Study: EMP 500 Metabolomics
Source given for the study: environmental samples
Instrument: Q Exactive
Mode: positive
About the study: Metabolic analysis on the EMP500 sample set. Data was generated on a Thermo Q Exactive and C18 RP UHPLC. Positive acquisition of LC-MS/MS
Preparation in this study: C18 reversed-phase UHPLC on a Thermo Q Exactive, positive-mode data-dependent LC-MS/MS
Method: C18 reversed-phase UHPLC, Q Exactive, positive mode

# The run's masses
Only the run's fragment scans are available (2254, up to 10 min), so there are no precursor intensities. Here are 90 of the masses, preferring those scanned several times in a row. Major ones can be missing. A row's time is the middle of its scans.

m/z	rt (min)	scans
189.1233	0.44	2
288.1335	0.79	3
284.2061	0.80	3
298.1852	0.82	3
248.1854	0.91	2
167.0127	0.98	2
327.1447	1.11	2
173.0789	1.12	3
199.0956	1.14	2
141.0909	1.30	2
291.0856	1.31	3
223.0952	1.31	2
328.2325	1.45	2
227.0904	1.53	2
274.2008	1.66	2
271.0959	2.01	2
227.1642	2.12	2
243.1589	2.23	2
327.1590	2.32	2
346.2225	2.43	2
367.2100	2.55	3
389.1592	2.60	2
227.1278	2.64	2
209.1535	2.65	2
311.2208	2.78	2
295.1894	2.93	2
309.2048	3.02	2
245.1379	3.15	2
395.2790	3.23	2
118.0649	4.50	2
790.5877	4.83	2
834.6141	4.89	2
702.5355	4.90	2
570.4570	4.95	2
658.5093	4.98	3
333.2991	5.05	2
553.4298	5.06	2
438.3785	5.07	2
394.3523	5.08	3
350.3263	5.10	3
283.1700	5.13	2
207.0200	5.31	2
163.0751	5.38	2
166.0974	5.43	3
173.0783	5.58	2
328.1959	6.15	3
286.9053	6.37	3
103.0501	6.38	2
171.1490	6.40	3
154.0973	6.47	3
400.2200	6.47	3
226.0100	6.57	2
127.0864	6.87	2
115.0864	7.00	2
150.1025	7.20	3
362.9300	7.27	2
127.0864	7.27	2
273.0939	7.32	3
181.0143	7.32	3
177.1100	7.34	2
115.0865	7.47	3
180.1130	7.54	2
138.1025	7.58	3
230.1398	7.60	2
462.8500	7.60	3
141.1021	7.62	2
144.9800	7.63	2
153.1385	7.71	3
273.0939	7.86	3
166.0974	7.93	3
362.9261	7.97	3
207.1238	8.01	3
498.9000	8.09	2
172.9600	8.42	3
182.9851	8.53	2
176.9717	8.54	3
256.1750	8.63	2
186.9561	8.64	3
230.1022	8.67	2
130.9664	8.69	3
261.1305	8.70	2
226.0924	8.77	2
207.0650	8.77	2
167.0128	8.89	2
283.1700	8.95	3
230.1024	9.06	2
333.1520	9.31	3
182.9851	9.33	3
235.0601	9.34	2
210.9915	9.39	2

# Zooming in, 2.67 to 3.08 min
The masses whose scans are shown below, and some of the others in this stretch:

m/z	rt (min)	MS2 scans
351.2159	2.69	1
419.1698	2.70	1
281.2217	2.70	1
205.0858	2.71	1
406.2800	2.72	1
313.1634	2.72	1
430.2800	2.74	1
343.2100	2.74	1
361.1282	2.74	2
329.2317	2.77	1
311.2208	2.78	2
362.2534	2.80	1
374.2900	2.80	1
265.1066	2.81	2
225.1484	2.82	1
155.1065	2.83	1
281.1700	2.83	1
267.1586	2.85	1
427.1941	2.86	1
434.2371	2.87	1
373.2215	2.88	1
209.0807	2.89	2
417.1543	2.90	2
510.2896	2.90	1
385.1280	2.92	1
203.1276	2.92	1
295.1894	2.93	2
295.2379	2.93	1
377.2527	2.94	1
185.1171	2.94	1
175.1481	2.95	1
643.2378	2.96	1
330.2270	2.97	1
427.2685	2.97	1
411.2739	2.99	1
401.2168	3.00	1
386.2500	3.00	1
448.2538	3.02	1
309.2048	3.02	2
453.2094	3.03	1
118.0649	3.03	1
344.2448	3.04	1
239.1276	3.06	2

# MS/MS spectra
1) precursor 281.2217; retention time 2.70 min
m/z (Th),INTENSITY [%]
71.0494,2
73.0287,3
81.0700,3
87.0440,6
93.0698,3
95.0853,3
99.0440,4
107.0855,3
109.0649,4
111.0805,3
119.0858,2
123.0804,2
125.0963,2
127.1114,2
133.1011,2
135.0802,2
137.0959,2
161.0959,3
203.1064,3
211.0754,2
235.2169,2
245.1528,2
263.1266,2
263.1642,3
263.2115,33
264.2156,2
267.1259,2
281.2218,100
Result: Ion C16H29N2O2+, likely [M+H]+ of C16H28N2O2; structure open.
Peak formulas, by exact mass:
m/z 281.2218 precursor
m/z 263.2115 C16H27N2O+ (H2O lost)
m/z 235.2169 C15H27N2+ (CH2O2 lost)
m/z 137.0959 C9H13O+
m/z 135.0802 C9H11O+
m/z 133.1011 C10H13+
m/z 127.1114 C8H15O+
m/z 125.0963 C8H13O+
m/z 123.0804 C8H11O+
m/z 119.0858 C9H11+
m/z 111.0805 C7H11O+
m/z 109.0649 C7H9O+
m/z 107.0855 C8H11+
m/z 99.0440 C5H7O2+
m/z 95.0853 C7H11+
m/z 93.0698 C7H9+
m/z 87.0440 C4H7O2+
m/z 81.0700 C6H9+
m/z 73.0287 C3H5O2+
m/z 71.0494 C4H7O+

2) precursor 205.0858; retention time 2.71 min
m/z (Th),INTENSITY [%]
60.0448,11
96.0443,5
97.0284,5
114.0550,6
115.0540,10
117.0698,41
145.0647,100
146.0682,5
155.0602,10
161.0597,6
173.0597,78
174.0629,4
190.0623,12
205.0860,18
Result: Ion formula C12H13O3+; adduct and structure open.
Peak formulas, by exact mass:
m/z 205.0860 precursor
m/z 190.0623 C11H10O3+•
m/z 173.0597 C11H9O2+ (CH4O lost)
m/z 161.0597 C10H9O2+ (C2H4O lost)
m/z 145.0647 C10H9O+ (C2H4O2 lost)
m/z 117.0698 C9H9+ (C3H4O3 lost)
m/z 115.0540 C9H7+ (C3H6O3 lost)
m/z 97.0284 C5H5O2+

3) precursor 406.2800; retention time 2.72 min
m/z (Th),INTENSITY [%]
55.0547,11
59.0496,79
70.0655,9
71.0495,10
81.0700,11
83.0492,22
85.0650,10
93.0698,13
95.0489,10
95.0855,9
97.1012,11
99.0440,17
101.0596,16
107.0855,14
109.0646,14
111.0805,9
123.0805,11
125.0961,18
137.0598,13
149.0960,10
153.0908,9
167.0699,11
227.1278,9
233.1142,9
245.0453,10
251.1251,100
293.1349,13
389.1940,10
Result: Ion C20H40NO7+, likely [M+NH4]+ of C20H36O7; structure open. This scan alone may not settle the call.
Peak formulas, by exact mass:
m/z 167.0699 C9H11O3+
m/z 153.0908 C9H13O2+
m/z 149.0960 C10H13O+
m/z 137.0598 C8H9O2+
m/z 125.0961 C8H13O+
m/z 123.0805 C8H11O+
m/z 111.0805 C7H11O+
m/z 109.0646 C7H9O+
m/z 107.0855 C8H11+
m/z 101.0596 C5H9O2+
m/z 99.0440 C5H7O2+
m/z 97.1012 C7H13+
m/z 95.0855 C7H11+
m/z 95.0489 C6H7O+
m/z 93.0698 C7H9+
m/z 85.0650 C5H9O+
m/z 83.0492 C5H7O+
m/z 81.0700 C6H9+
m/z 71.0495 C4H7O+
m/z 59.0496 C3H7O+
m/z 55.0547 C4H7+

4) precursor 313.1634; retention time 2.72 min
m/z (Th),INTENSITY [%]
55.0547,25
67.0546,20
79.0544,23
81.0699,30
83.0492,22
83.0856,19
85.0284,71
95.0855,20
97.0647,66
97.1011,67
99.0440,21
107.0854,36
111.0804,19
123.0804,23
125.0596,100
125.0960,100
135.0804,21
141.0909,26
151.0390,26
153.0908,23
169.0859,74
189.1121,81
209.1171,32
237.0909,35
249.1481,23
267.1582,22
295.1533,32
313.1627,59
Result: Ion formula C16H25O6+; adduct and structure open. Possibly formed in the source.
Peak formulas, by exact mass:
m/z 313.1627 precursor
m/z 295.1533 C16H23O5+ (H2O lost)
m/z 267.1582 C15H23O4+ (CH2O2 lost)
m/z 249.1481 C15H21O3+ (CH2O2 + H2O lost)
m/z 209.1171 C12H17O3+
m/z 189.1121 C9H17O4+
m/z 169.0859 C9H13O3+
m/z 153.0908 C9H13O2+
m/z 151.0390 C8H7O3+
m/z 141.0909 C8H13O2+
m/z 135.0804 C9H11O+
m/z 125.0960 C8H13O+
m/z 125.0596 C7H9O2+
m/z 123.0804 C8H11O+
m/z 111.0804 C7H11O+
m/z 107.0854 C8H11+
m/z 99.0440 C5H7O2+
m/z 97.1011 C7H13+
m/z 97.0647 C6H9O+
m/z 95.0855 C7H11+
m/z 85.0284 C4H5O2+
m/z 83.0856 C6H11+
m/z 83.0492 C5H7O+
m/z 81.0699 C6H9+
m/z 79.0544 C6H7+
m/z 67.0546 C5H7+
m/z 55.0547 C4H7+

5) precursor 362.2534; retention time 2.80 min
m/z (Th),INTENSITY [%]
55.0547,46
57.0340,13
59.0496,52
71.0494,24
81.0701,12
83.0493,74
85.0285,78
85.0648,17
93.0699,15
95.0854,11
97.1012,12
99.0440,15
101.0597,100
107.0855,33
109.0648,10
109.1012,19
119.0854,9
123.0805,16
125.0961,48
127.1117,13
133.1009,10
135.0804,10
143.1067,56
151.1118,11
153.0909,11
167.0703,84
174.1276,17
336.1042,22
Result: Ion C18H36NO6+, likely [M+NH4]+ of C18H32O6; structure open.
Peak formulas, by exact mass:
m/z 174.1276 C12H16N+
m/z 167.0703 C9H11O3+
m/z 153.0909 C9H13O2+
m/z 151.1118 C10H15O+
m/z 143.1067 C8H15O2+
m/z 135.0804 C9H11O+
m/z 133.1009 C10H13+
m/z 127.1117 C8H15O+
m/z 125.0961 C8H13O+
m/z 123.0805 C8H11O+
m/z 119.0854 C9H11+
m/z 109.1012 C8H13+
m/z 109.0648 C7H9O+
m/z 107.0855 C8H11+
m/z 101.0597 C5H9O2+
m/z 99.0440 C5H7O2+
m/z 97.1012 C7H13+
m/z 95.0854 C7H11+
m/z 93.0699 C7H9+
m/z 85.0648 C5H9O+
m/z 85.0285 C4H5O2+
m/z 83.0493 C5H7O+
m/z 81.0701 C6H9+
m/z 71.0494 C4H7O+
m/z 59.0496 C3H7O+
m/z 57.0340 C3H5O+
m/z 55.0547 C4H7+

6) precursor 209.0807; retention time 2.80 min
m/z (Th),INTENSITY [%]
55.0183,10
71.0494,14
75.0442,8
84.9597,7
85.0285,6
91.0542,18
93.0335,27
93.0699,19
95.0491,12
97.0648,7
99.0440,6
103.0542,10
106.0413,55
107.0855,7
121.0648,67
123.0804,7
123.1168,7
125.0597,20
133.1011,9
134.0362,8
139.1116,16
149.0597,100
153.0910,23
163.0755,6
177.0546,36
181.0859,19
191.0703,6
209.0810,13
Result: Ion formula C11H13O4+; adduct and structure open.
Peak formulas, by exact mass:
m/z 209.0810 precursor
m/z 191.0703 C11H11O3+ (H2O lost)
m/z 181.0859 C10H13O3+ (CO lost)
m/z 177.0546 C10H9O3+ (CH4O lost)
m/z 163.0755 C10H11O2+ (CH2O2 lost)
m/z 153.0910 C9H13O2+ (C2O2 lost)
m/z 149.0597 C9H9O2+ (C2H4O2 lost)
m/z 125.0597 C7H9O2+ (C4H4O2 lost)
m/z 123.0804 C8H11O+ (C3H2O3 lost)
m/z 121.0648 C8H9O+ (C3H4O3 lost)
m/z 107.0855 C8H11+
m/z 106.0413 C7H6O+•
m/z 103.0542 C8H7+
m/z 99.0440 C5H7O2+
m/z 97.0648 C6H9O+
m/z 95.0491 C6H7O+
m/z 93.0699 C7H9+
m/z 93.0335 C6H5O+
m/z 91.0542 C7H7+
m/z 85.0285 C4H5O2+
m/z 75.0442 C3H7O2+
m/z 71.0494 C4H7O+
m/z 55.0183 C3H3O+

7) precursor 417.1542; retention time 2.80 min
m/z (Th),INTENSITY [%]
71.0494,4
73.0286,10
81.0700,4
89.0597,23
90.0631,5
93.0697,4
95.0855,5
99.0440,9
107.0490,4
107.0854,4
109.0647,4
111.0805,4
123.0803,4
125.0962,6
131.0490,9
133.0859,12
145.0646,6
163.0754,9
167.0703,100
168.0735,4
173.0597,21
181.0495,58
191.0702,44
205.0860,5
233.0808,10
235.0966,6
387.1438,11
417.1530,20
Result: Ion formula C22H25O8+; adduct and structure open.
Peak formulas, by exact mass:
m/z 417.1530 precursor
m/z 387.1438 C21H23O7+ (CH2O lost)
m/z 235.0966 C13H15O4+
m/z 233.0808 C13H13O4+
m/z 205.0860 C12H13O3+
m/z 191.0702 C11H11O3+
m/z 181.0495 C9H9O4+
m/z 173.0597 C11H9O2+
m/z 167.0703 C9H11O3+
m/z 163.0754 C10H11O2+
m/z 145.0646 C10H9O+
m/z 133.0859 C6H13O3+
m/z 131.0490 C9H7O+
m/z 125.0962 C8H13O+
m/z 123.0803 C8H11O+
m/z 107.0490 C7H7O+
m/z 99.0440 C5H7O2+
m/z 95.0855 C7H11+
m/z 89.0597 C4H9O2+
m/z 81.0700 C6H9+
m/z 73.0286 C3H5O2+

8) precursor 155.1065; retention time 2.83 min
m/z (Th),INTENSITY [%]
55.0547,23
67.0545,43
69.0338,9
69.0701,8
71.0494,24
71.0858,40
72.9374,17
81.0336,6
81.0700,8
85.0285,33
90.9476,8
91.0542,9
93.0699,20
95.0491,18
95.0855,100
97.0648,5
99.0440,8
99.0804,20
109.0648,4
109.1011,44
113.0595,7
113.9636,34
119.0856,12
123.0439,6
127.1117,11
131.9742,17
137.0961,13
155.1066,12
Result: Ion formula C9H15O2+; adduct and structure open.
Peak formulas, by exact mass:
m/z 155.1066 precursor
m/z 137.0961 C9H13O+ (H2O lost)
m/z 127.1117 C8H15O+ (CO lost)
m/z 119.0856 C9H11+ (2 H2O lost)
m/z 113.0595 C6H9O2+ (C3H6 lost)
m/z 109.1011 C8H13+ (CH2O2 lost)
m/z 109.0648 C7H9O+ (C2H6O lost)
m/z 99.0804 C6H11O+ (C3H4O lost)
m/z 99.0440 C5H7O2+ (C4H8 lost)
m/z 97.0648 C6H9O+ (C3H6O lost)
m/z 95.0855 C7H11+ (C2H4O2 lost)
m/z 95.0491 C6H7O+ (C3H8O lost)
m/z 93.0699 C7H9+ (C2H6O2 lost)
m/z 91.0542 C7H7+
m/z 85.0285 C4H5O2+ (C5H10 lost)
m/z 81.0700 C6H9+ (C3H6O2 lost)
m/z 81.0336 C5H5O+ (C4H10O lost)
m/z 71.0858 C5H11+ (C4H4O2 lost)
m/z 71.0494 C4H7O+ (C5H8O lost)
m/z 69.0701 C5H9+ (C4H6O2 lost)
m/z 69.0338 C4H5O+ (C5H10O lost)
m/z 67.0545 C5H7+ (C4H8O2 lost)
m/z 55.0547 C4H7+

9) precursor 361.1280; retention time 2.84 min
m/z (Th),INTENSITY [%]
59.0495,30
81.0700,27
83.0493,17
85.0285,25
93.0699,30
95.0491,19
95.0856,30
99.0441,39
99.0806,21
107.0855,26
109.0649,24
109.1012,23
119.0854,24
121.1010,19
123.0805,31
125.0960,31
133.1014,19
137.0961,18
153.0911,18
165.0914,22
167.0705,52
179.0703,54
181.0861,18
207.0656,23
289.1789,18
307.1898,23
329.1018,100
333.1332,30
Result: Ion C19H21O7+, likely [M+H]+ of C19H20O7; structure open.
Peak formulas, by exact mass:
m/z 333.1332 C18H21O6+ (CO lost)
m/z 329.1018 C18H17O6+ (CH4O lost)
m/z 207.0656 C11H11O4+
m/z 181.0861 C10H13O3+
m/z 179.0703 C10H11O3+
m/z 167.0705 C9H11O3+
m/z 165.0914 C10H13O2+
m/z 153.0911 C9H13O2+
m/z 137.0961 C9H13O+
m/z 133.1014 C10H13+
m/z 125.0960 C8H13O+
m/z 123.0805 C8H11O+
m/z 121.1010 C9H13+
m/z 119.0854 C9H11+
m/z 109.1012 C8H13+
m/z 109.0649 C7H9O+
m/z 107.0855 C8H11+
m/z 99.0806 C6H11O+
m/z 99.0441 C5H7O2+
m/z 95.0856 C7H11+
m/z 95.0491 C6H7O+
m/z 93.0699 C7H9+
m/z 85.0285 C4H5O2+
m/z 83.0493 C5H7O+
m/z 81.0700 C6H9+
m/z 59.0495 C3H7O+

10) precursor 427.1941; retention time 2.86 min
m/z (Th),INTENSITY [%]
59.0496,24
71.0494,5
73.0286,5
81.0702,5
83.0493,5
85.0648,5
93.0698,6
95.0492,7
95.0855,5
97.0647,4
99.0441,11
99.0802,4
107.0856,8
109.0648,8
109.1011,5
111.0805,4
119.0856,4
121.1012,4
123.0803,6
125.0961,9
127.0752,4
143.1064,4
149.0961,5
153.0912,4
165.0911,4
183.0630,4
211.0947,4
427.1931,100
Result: Tentative composition C19H32NaO9+. This scan alone may not settle the call.
Peak formulas, by exact mass:
m/z 427.1931 precursor
m/z 211.0947 C9H16NaO4+
m/z 183.0630 C7H12NaO4+
m/z 165.0911 C10H13O2+
m/z 153.0912 C9H13O2+
m/z 149.0961 C10H13O+
m/z 143.1064 C8H15O2+
m/z 127.0752 C7H11O2+
m/z 125.0961 C8H13O+
m/z 123.0803 C8H11O+
m/z 121.1012 C9H13+
m/z 119.0856 C9H11+
m/z 111.0805 C7H11O+
m/z 109.1011 C8H13+
m/z 109.0648 C7H9O+
m/z 107.0856 C8H11+
m/z 99.0802 C6H11O+
m/z 99.0441 C5H7O2+
m/z 97.0647 C6H9O+
m/z 95.0855 C7H11+
m/z 95.0492 C6H7O+
m/z 93.0698 C7H9+
m/z 85.0648 C5H9O+
m/z 83.0493 C5H7O+
m/z 81.0702 C6H9+
m/z 73.0286 C3H5O2+
m/z 71.0494 C4H7O+
m/z 59.0496 C3H7O+

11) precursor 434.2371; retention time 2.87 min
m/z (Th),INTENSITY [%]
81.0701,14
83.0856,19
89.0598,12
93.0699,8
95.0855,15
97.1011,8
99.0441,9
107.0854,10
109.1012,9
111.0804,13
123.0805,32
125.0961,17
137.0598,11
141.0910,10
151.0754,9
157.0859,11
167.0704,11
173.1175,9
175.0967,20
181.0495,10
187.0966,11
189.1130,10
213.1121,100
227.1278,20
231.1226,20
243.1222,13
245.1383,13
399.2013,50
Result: Ion C20H36NO9+, likely [M+NH4]+ of C20H32O9; structure open.
Peak formulas, by exact mass:
m/z 399.2013 C20H31O8+ (H2O + NH3 lost)
m/z 245.1383 C12H21O5+
m/z 243.1222 C12H19O5+
m/z 231.1226 C11H19O5+
m/z 227.1278 C12H19O4+
m/z 213.1121 C11H17O4+
m/z 189.1130 C9H17O4+
m/z 187.0966 C9H15O4+
m/z 181.0495 C9H9O4+
m/z 175.0967 C8H15O4+
m/z 173.1175 C9H17O3+
m/z 167.0704 C9H11O3+
m/z 157.0859 C8H13O3+
m/z 151.0754 C9H11O2+
m/z 141.0910 C8H13O2+
m/z 137.0598 C8H9O2+
m/z 125.0961 C8H13O+
m/z 123.0805 C8H11O+
m/z 111.0804 C7H11O+
m/z 109.1012 C8H13+
m/z 107.0854 C8H11+
m/z 99.0441 C5H7O2+
m/z 97.1011 C7H13+
m/z 95.0855 C7H11+
m/z 93.0699 C7H9+
m/z 89.0598 C4H9O2+
m/z 83.0856 C6H11+
m/z 81.0701 C6H9+

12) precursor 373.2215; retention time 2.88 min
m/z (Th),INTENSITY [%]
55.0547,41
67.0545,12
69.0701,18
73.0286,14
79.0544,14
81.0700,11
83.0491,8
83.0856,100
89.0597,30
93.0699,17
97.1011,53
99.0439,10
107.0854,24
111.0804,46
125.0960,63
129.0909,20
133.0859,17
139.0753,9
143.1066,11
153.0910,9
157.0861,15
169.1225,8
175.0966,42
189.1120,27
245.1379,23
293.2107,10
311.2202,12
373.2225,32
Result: Tentative composition C19H33O7+.
Peak formulas, by exact mass:
m/z 373.2225 precursor
m/z 311.2202 C18H31O4+ (CH2O3 lost)
m/z 293.2107 C18H29O3+ (CH4O4 lost)
m/z 245.1379 C12H21O5+
m/z 189.1120 C9H17O4+
m/z 175.0966 C8H15O4+
m/z 169.1225 C10H17O2+
m/z 157.0861 C8H13O3+
m/z 153.0910 C9H13O2+
m/z 143.1066 C8H15O2+
m/z 139.0753 C8H11O2+
m/z 133.0859 C6H13O3+
m/z 129.0909 C7H13O2+
m/z 125.0960 C8H13O+
m/z 111.0804 C7H11O+
m/z 107.0854 C8H11+
m/z 99.0439 C5H7O2+
m/z 97.1011 C7H13+
m/z 93.0699 C7H9+
m/z 89.0597 C4H9O2+
m/z 83.0856 C6H11+
m/z 83.0491 C5H7O+
m/z 81.0700 C6H9+
m/z 79.0544 C6H7+
m/z 73.0286 C3H5O2+
m/z 69.0701 C5H9+
m/z 67.0545 C5H7+
m/z 55.0547 C4H7+

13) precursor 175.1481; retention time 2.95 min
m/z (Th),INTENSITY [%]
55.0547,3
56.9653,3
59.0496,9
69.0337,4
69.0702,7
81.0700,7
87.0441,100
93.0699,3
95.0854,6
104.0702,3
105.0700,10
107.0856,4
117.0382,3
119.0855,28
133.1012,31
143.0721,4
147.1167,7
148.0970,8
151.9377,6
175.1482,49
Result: Ion formula C13H19+; adduct and structure open.

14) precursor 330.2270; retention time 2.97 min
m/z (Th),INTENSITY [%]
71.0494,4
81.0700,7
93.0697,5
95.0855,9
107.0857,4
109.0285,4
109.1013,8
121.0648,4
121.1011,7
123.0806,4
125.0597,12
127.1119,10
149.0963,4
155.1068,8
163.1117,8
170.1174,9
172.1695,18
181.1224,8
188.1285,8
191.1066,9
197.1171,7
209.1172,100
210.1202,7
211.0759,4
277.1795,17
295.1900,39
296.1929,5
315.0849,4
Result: Ion C17H32NO5+, likely [M+NH4]+ of C17H28O5; structure open. Some main peaks are unassigned, so the spectrum may be mixed.

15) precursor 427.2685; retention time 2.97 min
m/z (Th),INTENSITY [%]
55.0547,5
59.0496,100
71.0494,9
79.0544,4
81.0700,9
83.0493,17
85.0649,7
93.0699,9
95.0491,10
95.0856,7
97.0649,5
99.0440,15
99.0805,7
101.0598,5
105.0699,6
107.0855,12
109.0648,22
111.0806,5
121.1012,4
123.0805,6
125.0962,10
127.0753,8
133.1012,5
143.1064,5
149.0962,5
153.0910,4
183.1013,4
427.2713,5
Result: Tentative composition C23H39O7+. Another ion of the same compound would help confirm this.
Peak formulas, by exact mass:
m/z 427.2713 precursor
m/z 183.1013 C10H15O3+
m/z 153.0910 C9H13O2+
m/z 149.0962 C10H13O+
m/z 143.1064 C8H15O2+
m/z 133.1012 C10H13+
m/z 127.0753 C7H11O2+
m/z 125.0962 C8H13O+
m/z 123.0805 C8H11O+
m/z 121.1012 C9H13+
m/z 111.0806 C7H11O+
m/z 109.0648 C7H9O+
m/z 107.0855 C8H11+
m/z 105.0699 C8H9+
m/z 101.0598 C5H9O2+
m/z 99.0805 C6H11O+
m/z 99.0440 C5H7O2+
m/z 97.0649 C6H9O+
m/z 95.0856 C7H11+
m/z 95.0491 C6H7O+
m/z 93.0699 C7H9+
m/z 85.0649 C5H9O+
m/z 83.0493 C5H7O+
m/z 81.0700 C6H9+
m/z 79.0544 C6H7+
m/z 71.0494 C4H7O+
m/z 59.0496 C3H7O+
m/z 55.0547 C4H7+

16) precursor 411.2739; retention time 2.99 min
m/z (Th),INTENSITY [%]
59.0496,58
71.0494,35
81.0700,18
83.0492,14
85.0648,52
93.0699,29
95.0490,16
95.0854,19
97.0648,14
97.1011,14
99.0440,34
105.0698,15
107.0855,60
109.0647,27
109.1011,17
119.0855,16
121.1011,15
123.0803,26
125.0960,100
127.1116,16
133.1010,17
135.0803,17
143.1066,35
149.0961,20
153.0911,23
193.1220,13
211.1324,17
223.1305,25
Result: Ion C23H39O6+, likely [M+H]+ of C23H38O6; structure open.
Peak formulas, by exact mass:
m/z 211.1324 C12H19O3+
m/z 193.1220 C12H17O2+
m/z 153.0911 C9H13O2+
m/z 149.0961 C10H13O+
m/z 143.1066 C8H15O2+
m/z 135.0803 C9H11O+
m/z 133.1010 C10H13+
m/z 127.1116 C8H15O+
m/z 125.0960 C8H13O+
m/z 123.0803 C8H11O+
m/z 121.1011 C9H13+
m/z 119.0855 C9H11+
m/z 109.1011 C8H13+
m/z 109.0647 C7H9O+
m/z 107.0855 C8H11+
m/z 105.0698 C8H9+
m/z 99.0440 C5H7O2+
m/z 97.1011 C7H13+
m/z 97.0648 C6H9O+
m/z 95.0854 C7H11+
m/z 95.0490 C6H7O+
m/z 93.0699 C7H9+
m/z 85.0648 C5H9O+
m/z 83.0492 C5H7O+
m/z 81.0700 C6H9+
m/z 71.0494 C4H7O+
m/z 59.0496 C3H7O+

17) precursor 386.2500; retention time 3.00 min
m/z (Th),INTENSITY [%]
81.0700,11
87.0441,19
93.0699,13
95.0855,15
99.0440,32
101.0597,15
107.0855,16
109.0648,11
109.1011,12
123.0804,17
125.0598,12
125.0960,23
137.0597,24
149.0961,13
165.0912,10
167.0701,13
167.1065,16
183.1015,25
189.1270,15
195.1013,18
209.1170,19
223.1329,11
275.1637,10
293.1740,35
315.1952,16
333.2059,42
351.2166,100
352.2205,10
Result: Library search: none. No formula scored well. Low-mass fragments fit 149.0961 C10H13O+, 125.0960 C8H13O+, 125.0598 C7H9O2+, 123.0804 C8H11O+, 109.1011 C8H13+, 109.0648 C7H9O+, 107.0855 C8H11+, 101.0597 C5H9O2+, 99.0440 C5H7O2+, 95.0855 C7H11+, 93.0699 C7H9+, 87.0441 C4H7O2+, 81.0700 C6H9+.

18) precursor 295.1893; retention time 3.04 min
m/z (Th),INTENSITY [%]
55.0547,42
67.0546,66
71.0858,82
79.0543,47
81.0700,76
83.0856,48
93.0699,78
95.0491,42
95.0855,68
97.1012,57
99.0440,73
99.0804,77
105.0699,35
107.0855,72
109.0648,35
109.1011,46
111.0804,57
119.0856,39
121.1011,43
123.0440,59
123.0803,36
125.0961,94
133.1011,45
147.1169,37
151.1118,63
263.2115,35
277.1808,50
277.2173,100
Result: Appears at about the same time as scan 14, and together they fit one molecule, C17H28O5, as [M+NH4]+ there and [M+H-H2O]+ here. The ion is then C17H27O4+.
Peak formulas, by exact mass:
m/z 277.1808 C17H25O3+ (H2O lost)
m/z 151.1118 C10H15O+
m/z 147.1169 C11H15+
m/z 133.1011 C10H13+
m/z 125.0961 C8H13O+
m/z 123.0803 C8H11O+
m/z 123.0440 C7H7O2+
m/z 121.1011 C9H13+
m/z 119.0856 C9H11+
m/z 111.0804 C7H11O+
m/z 109.1011 C8H13+
m/z 109.0648 C7H9O+
m/z 107.0855 C8H11+
m/z 105.0699 C8H9+
m/z 99.0804 C6H11O+
m/z 99.0440 C5H7O2+
m/z 97.1012 C7H13+
m/z 95.0855 C7H11+
m/z 95.0491 C6H7O+
m/z 93.0699 C7H9+
m/z 83.0856 C6H11+
m/z 81.0700 C6H9+
m/z 79.0543 C6H7+
m/z 71.0858 C5H11+
m/z 67.0546 C5H7+
m/z 55.0547 C4H7+

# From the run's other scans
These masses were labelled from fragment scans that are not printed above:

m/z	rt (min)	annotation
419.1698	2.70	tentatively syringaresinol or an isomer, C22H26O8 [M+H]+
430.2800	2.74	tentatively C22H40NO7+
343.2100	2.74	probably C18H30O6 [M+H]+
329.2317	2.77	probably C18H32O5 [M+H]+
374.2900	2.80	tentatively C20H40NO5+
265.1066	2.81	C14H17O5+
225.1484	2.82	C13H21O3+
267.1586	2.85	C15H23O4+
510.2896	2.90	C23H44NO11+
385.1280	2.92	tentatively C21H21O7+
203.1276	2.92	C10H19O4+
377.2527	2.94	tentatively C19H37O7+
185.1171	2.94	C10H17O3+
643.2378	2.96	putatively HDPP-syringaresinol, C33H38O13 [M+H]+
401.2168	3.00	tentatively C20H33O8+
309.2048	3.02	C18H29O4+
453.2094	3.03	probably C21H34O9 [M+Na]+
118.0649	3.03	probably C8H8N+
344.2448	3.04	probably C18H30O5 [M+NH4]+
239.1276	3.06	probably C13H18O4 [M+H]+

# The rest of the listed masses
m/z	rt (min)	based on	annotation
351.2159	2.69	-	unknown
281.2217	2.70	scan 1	probably C16H28N2O2 [M+H]+
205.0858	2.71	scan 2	C12H13O3+
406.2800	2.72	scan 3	probably C20H36O7 [M+NH4]+
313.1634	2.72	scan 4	C16H25O6+
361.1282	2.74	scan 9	probably C19H20O7 [M+H]+
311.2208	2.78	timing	probably [M+H-H2O]+ of the molecule that gives 329.2317 (C18H32O5)
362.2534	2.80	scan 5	probably C18H32O6 [M+NH4]+
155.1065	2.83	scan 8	C9H15O2+
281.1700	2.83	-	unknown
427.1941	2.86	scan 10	tentatively C19H32NaO9+
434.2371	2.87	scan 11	probably C20H32O9 [M+NH4]+
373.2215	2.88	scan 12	tentatively C19H33O7+
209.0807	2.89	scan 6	C11H13O4+
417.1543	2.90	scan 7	C22H25O8+
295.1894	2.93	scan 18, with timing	probably [M+H-H2O]+ of the molecule that gives 330.2270 (C17H28O5)
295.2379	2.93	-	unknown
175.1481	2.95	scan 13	probably C13H19+
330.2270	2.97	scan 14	probably C17H28O5 [M+NH4]+ (the spectrum may be mixed)
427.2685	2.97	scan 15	tentatively C23H39O7+
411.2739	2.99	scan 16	probably C23H38O6 [M+H]+
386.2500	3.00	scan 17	unknown
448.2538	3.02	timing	probably [M+NH4]+ of the molecule that gives 453.2094 (C21H34O9)

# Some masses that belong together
- At 2.77 min, 2 masses probably come from one molecule, C18H32O5: 329.2317 [M+H]+ and 311.2208 [M+H-H2O]+.
- At 2.97 min, 2 masses probably come from one molecule, C17H28O5: 330.2270 [M+NH4]+ and 295.1894 [M+H-H2O]+.
- At 3.03 min, 2 masses probably come from one molecule, C21H34O9: 453.2094 [M+Na]+ and 448.2538 [M+NH4]+.